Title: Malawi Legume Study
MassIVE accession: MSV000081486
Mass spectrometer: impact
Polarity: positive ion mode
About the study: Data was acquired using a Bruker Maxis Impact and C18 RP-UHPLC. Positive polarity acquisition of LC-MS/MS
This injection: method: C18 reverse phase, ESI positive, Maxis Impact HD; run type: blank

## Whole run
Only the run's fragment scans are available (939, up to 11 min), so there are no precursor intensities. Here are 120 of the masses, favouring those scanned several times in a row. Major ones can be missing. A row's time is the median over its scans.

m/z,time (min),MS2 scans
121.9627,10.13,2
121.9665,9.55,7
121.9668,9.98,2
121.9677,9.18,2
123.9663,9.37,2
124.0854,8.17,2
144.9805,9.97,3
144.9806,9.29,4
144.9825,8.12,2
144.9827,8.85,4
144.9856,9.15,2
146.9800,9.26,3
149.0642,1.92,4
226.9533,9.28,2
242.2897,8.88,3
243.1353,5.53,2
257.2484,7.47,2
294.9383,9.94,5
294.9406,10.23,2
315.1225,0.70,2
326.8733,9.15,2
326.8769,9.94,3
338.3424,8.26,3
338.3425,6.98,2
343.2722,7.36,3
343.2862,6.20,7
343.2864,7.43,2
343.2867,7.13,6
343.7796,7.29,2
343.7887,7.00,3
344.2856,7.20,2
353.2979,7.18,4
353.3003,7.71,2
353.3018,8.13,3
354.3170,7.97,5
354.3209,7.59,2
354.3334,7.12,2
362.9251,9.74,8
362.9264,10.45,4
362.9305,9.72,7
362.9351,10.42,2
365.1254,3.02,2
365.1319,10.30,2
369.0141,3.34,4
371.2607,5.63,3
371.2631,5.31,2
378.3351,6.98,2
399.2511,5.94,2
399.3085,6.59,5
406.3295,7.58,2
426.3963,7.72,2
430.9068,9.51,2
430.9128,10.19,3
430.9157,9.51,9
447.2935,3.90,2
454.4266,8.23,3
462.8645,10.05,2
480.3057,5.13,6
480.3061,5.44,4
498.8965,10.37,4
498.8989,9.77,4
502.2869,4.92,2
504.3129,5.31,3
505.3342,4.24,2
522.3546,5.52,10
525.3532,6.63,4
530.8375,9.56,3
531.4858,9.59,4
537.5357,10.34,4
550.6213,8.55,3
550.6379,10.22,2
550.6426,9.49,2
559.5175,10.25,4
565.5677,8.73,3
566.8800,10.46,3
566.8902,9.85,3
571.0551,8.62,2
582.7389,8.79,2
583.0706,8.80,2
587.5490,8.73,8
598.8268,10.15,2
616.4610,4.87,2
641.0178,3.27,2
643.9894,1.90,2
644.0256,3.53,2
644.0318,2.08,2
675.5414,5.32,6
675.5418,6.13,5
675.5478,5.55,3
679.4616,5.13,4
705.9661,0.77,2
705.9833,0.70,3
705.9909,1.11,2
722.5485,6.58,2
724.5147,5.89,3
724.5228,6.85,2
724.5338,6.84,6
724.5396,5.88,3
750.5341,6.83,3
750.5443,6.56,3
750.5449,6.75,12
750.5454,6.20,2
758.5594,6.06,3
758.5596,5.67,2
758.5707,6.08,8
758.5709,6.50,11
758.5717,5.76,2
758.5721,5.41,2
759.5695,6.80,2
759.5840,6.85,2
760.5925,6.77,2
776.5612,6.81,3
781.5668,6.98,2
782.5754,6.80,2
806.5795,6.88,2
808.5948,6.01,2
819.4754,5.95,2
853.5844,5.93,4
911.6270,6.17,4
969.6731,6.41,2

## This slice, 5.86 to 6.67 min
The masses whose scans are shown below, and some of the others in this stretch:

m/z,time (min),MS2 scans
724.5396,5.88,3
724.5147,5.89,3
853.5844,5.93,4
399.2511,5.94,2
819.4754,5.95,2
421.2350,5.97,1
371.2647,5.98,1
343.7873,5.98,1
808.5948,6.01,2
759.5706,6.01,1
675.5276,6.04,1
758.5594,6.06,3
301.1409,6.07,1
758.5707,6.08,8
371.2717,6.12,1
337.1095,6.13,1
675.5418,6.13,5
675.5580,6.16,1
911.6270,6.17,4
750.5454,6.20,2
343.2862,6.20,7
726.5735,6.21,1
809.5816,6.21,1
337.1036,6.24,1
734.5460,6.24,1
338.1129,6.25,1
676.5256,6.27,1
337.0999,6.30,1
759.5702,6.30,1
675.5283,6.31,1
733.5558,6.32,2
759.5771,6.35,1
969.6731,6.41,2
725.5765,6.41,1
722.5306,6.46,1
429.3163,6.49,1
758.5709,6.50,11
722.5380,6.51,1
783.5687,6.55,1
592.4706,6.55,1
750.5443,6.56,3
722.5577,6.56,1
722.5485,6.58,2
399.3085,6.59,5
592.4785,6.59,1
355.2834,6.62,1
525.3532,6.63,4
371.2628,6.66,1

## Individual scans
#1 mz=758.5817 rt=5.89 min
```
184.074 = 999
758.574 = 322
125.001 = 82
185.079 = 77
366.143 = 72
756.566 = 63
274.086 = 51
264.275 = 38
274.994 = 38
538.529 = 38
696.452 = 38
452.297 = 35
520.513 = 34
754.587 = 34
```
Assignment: C41H81N3O7P+; most likely C41H77N2O7P as [M+NH4]+. No structure assigned. Estimated probability 0.74.
Peak formulas, by exact mass:
125.001: C2H6O4P+
184.074: C5H15NO4P+
758.574: C41H81N3O7P+ (precursor)

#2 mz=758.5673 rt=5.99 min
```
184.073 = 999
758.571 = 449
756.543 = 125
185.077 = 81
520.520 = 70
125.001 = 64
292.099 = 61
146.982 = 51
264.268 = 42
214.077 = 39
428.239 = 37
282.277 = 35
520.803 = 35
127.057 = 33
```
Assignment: Likely the lipid PC 34:2 (C42H80NO8P, [M+H]+). Estimated probability 0.74.
Peak formulas, by exact mass:
125.001: C2H6O4P+
184.073: C5H15NO4P+
264.268: C18H34N+
758.571: C42H81NO8P+ (precursor)

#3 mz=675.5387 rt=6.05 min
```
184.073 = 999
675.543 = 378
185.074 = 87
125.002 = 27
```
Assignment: C37H76N2O6P+; most likely C37H75N2O6P as [M+H]+. No structure assigned. Estimated probability 0.95.
Peak formulas, by exact mass:
184.073: C5H15NO4P+
675.543: C37H76N2O6P+ (precursor)

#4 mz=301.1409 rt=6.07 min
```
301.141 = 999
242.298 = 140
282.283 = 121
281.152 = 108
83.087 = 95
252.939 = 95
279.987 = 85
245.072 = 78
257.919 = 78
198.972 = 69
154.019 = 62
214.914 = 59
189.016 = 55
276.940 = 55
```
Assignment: Tentative composition C16H22NaO4+. This scan alone may not settle the call.

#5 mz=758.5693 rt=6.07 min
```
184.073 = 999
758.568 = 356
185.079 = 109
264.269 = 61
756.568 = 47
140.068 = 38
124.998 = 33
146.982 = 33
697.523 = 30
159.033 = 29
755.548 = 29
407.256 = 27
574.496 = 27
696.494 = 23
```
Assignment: Likely the lipid PC 34:2 (C42H80NO8P, [M+H]+). This scan alone may not settle the call. Estimated probability 0.88.
Peak formulas, by exact mass:
184.073: C5H15NO4P+
264.269: C18H34N+
758.568: C42H81NO8P+ (precursor)

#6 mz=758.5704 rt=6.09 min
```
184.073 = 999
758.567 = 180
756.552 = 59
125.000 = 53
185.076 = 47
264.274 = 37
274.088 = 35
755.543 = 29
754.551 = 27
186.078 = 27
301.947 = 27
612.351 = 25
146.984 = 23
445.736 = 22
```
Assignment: Tentatively the lipid PC 34:2 (C42H80NO8P, [M+H]+). Estimated probability 0.51.
Peak formulas, by exact mass:
125.000: C2H6O4P+
184.073: C5H15NO4P+
758.567: C42H81NO8P+ (precursor)

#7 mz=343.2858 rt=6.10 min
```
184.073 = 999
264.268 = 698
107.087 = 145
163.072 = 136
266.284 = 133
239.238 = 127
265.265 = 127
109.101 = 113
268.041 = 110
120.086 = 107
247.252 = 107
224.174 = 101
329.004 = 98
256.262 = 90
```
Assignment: Fragments with one fitting formula: 109.101 C8H13+. Ranked ion formulas (unconfirmed): C21H35N4+ 0.10. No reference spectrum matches.

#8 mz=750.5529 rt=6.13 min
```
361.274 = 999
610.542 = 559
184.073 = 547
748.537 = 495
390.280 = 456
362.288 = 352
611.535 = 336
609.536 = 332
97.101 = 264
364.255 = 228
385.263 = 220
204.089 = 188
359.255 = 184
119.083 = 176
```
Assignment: Losses from the precursor: C2H8NO4P to 609.536. Fragments with one fitting formula: 97.101 C7H13+. Formula: undetermined. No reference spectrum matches.

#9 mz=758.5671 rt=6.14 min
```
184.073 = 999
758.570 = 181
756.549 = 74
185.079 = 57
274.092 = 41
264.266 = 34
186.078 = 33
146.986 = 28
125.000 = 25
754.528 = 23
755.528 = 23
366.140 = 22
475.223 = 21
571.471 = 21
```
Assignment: C42H81NO8P+; most likely C42H80NO8P as [M+H]+. No structure assigned. Estimated probability 0.84. Likely class: Glycerophospholipids.
Peak formulas, by exact mass:
184.073: C5H15NO4P+
185.079: C9H13O4+
758.570: C42H81NO8P+ (precursor)

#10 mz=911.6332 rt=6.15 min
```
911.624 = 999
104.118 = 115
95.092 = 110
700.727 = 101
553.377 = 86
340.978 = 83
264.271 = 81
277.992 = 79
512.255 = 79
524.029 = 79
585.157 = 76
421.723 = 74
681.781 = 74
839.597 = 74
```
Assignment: Tentative composition C45H92NaO16+. Another ion of the same compound would help confirm this.

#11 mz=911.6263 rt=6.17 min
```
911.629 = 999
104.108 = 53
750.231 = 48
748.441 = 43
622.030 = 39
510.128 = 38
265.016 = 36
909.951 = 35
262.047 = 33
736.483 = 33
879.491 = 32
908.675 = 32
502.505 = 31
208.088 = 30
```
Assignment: Tentative composition C45H92NaO16+. Another ion of the same compound would help confirm this.

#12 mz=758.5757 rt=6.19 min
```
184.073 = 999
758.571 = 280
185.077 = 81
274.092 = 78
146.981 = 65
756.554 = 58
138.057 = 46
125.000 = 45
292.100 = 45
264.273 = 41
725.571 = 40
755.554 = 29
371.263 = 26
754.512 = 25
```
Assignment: Likely the lipid PC 34:2 (C42H80NO8P, [M+H]+). Estimated probability 0.89.
Peak formulas, by exact mass:
125.000: C2H6O4P+
184.073: C5H15NO4P+
758.571: C42H81NO8P+ (precursor)

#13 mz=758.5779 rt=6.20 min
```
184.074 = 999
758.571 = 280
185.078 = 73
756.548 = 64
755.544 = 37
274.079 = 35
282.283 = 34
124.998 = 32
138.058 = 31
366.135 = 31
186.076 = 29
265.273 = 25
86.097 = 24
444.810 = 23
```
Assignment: C42H81NO8P+; most likely C42H80NO8P as [M+H]+. No structure assigned. Estimated probability 0.88. Likely class: Glycerophospholipids.
Peak formulas, by exact mass:
184.074: C5H15NO4P+
758.571: C42H81NO8P+ (precursor)

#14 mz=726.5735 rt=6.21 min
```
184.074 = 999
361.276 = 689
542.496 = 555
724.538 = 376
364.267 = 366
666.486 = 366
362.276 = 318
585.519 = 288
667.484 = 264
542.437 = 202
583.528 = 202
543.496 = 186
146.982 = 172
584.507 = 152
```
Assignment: Formula: undetermined. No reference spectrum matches.

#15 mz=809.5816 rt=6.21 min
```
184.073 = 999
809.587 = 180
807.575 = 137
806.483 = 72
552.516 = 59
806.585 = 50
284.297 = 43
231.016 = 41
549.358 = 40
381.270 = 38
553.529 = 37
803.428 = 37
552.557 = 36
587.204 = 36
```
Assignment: Tentative composition C45H82N2O8P+. Estimated probability 0.74.
Peak formulas, by exact mass:
184.073: C5H15NO4P+
231.016: C7H8N2O5P+
284.297: C18H38NO+
552.516: C38H66NO+
809.587: C45H82N2O8P+ (precursor)

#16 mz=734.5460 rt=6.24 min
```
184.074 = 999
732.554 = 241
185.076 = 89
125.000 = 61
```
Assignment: Tentative composition C43H77NO6P+.
Peak formulas, by exact mass:
125.000: C2H6O4P+
184.074: C5H15NO4P+

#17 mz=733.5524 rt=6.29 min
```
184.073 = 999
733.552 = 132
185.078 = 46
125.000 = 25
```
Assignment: Ranked ion formulas (unconfirmed): C39H78N2O8P+ 0.10. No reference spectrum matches.

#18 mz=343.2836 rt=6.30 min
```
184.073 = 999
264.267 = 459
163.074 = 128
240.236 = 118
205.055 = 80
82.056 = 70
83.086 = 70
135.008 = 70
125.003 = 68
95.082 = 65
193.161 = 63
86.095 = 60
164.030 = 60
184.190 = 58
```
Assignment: Fragments with one fitting formula: 86.095 C5H12N+, 83.086 C6H11+. Formula: undetermined. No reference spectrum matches.

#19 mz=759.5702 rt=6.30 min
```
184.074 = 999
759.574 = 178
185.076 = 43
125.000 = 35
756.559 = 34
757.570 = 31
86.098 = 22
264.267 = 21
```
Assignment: Likely the lipid PC 34:2 (C42H80NO8P, [M+H]+). What was isolated is the M+1 isotope of that ion. Estimated probability 0.88.

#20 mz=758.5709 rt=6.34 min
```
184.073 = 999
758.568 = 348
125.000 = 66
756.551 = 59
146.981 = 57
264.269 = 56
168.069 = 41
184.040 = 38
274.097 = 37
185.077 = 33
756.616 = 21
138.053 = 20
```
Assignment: Tentatively the lipid PC 34:2 (C42H80NO8P, [M+H]+). Estimated probability 0.51.
Peak formulas, by exact mass:
125.000: C2H6O4P+
184.073: C5H15NO4P+
264.269: C18H34N+
758.568: C42H81NO8P+ (precursor)

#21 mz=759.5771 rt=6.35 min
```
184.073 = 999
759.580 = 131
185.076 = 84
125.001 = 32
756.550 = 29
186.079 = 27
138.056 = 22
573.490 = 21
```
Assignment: Likely the lipid PC 34:2 (C42H80NO8P, [M+H]+). What was isolated is the M+1 isotope of that ion. Estimated probability 0.90.

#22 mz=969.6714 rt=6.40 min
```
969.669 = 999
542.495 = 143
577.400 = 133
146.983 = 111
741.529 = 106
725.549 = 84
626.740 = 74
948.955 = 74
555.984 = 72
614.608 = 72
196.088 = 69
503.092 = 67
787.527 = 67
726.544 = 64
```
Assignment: The ion is C48H98NaO17+. Another ion of the same compound would help confirm this.

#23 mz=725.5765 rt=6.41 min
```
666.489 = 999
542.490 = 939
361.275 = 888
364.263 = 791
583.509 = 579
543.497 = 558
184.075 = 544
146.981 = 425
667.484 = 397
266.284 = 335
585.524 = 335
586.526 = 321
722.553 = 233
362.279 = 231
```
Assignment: Formula: undetermined. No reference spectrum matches.

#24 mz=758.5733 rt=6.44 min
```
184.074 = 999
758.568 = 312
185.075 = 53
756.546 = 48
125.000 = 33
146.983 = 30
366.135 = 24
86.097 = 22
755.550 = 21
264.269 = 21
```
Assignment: Tentatively the lipid PC 34:2 (C42H80NO8P, [M+H]+). Estimated probability 0.53.
Peak formulas, by exact mass:
184.074: C5H15NO4P+
758.568: C42H81NO8P+ (precursor)

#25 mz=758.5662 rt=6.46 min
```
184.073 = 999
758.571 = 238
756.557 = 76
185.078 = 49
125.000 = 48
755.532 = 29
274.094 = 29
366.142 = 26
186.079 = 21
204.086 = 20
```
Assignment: Level 3: PC 34:2 | C42H80NO8P | [M+H]+.
Peak formulas, by exact mass:
125.000: C2H6O4P+
184.073: C5H15NO4P+
758.571: C42H81NO8P+ (precursor)

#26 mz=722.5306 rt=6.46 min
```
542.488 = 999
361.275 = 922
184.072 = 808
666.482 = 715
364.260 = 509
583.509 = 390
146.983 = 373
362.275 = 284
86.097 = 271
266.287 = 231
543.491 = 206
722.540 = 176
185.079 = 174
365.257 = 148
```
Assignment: Fragments with one fitting formula: 86.097 C5H12N+. Formula: undetermined. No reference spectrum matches.

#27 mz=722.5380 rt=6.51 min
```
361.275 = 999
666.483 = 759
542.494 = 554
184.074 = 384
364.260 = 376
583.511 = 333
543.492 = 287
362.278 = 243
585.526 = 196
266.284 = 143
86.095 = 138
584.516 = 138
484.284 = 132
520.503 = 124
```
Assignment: Formula: undetermined. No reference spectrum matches.

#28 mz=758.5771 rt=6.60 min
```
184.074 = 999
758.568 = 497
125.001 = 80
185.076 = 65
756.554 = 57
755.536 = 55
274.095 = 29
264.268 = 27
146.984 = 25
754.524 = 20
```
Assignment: Tentatively the lipid PC 34:2 (C42H80NO8P, [M+H]+). Estimated probability 0.53.
Peak formulas, by exact mass:
184.074: C5H15NO4P+
758.568: C42H81NO8P+ (precursor)

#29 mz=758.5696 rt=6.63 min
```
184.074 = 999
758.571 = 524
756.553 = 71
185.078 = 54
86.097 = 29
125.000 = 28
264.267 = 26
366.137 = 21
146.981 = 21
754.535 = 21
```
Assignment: Tentatively the lipid PC 34:2 (C42H80NO8P, [M+H]+). Estimated probability 0.53.
Peak formulas, by exact mass:
184.074: C5H15NO4P+
758.571: C42H81NO8P+ (precursor)

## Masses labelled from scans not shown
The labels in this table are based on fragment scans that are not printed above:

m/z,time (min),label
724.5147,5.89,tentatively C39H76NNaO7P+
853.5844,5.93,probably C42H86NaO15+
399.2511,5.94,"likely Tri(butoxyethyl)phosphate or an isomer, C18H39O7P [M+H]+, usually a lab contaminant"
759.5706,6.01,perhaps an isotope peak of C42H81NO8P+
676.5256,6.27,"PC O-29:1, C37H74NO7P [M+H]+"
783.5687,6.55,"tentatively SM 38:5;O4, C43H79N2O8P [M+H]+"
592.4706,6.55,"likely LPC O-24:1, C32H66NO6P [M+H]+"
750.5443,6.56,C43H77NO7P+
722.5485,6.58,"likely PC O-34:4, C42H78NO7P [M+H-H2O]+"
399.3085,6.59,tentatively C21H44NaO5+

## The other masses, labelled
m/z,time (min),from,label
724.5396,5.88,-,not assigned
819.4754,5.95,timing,"probably [2M+Na]+ of the molecule that gives 399.2511 (likely Tri(butoxyethyl)phosphate or an isomer), usually a lab contaminant"
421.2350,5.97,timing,"probably [M+Na]+ of the molecule that gives 399.2511 (likely Tri(butoxyethyl)phosphate or an isomer), usually a lab contaminant"
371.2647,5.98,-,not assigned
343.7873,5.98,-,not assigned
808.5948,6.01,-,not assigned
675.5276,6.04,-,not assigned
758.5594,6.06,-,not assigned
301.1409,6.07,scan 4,tentatively C16H22NaO4+
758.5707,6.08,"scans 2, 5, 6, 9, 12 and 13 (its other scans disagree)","likely PC 34:2, C42H80NO8P [M+H]+"
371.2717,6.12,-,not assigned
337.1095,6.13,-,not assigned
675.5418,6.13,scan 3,probably C37H75N2O6P [M+H]+
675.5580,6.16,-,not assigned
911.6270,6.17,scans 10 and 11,tentatively C45H92NaO16+
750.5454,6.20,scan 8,not assigned
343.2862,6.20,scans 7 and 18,not assigned
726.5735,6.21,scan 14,not assigned
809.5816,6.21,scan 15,tentatively C45H82N2O8P+
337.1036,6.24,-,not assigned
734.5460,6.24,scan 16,tentatively C43H77NO6P+
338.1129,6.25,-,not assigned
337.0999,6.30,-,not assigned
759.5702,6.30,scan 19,perhaps an isotope peak of C42H81NO8P+
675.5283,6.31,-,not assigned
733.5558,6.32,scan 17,not assigned
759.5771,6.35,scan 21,perhaps an isotope peak of C42H81NO8P+
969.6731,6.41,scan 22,probably C48H98NaO17+
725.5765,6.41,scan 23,not assigned
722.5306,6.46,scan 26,not assigned
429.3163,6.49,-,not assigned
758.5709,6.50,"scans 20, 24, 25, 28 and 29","PC 34:2, C42H80NO8P [M+H]+"
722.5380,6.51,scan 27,not assigned
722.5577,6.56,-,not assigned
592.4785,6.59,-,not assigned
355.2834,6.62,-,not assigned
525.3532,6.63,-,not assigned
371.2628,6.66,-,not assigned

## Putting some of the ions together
- At 5.94 min, 3 masses probably come from one molecule, likely Tri(butoxyethyl)phosphate or an isomer (C18H39O7P), usually a lab contaminant: 399.2511 [M+H]+, 421.2350 [M+Na]+ and 819.4754 [2M+Na]+.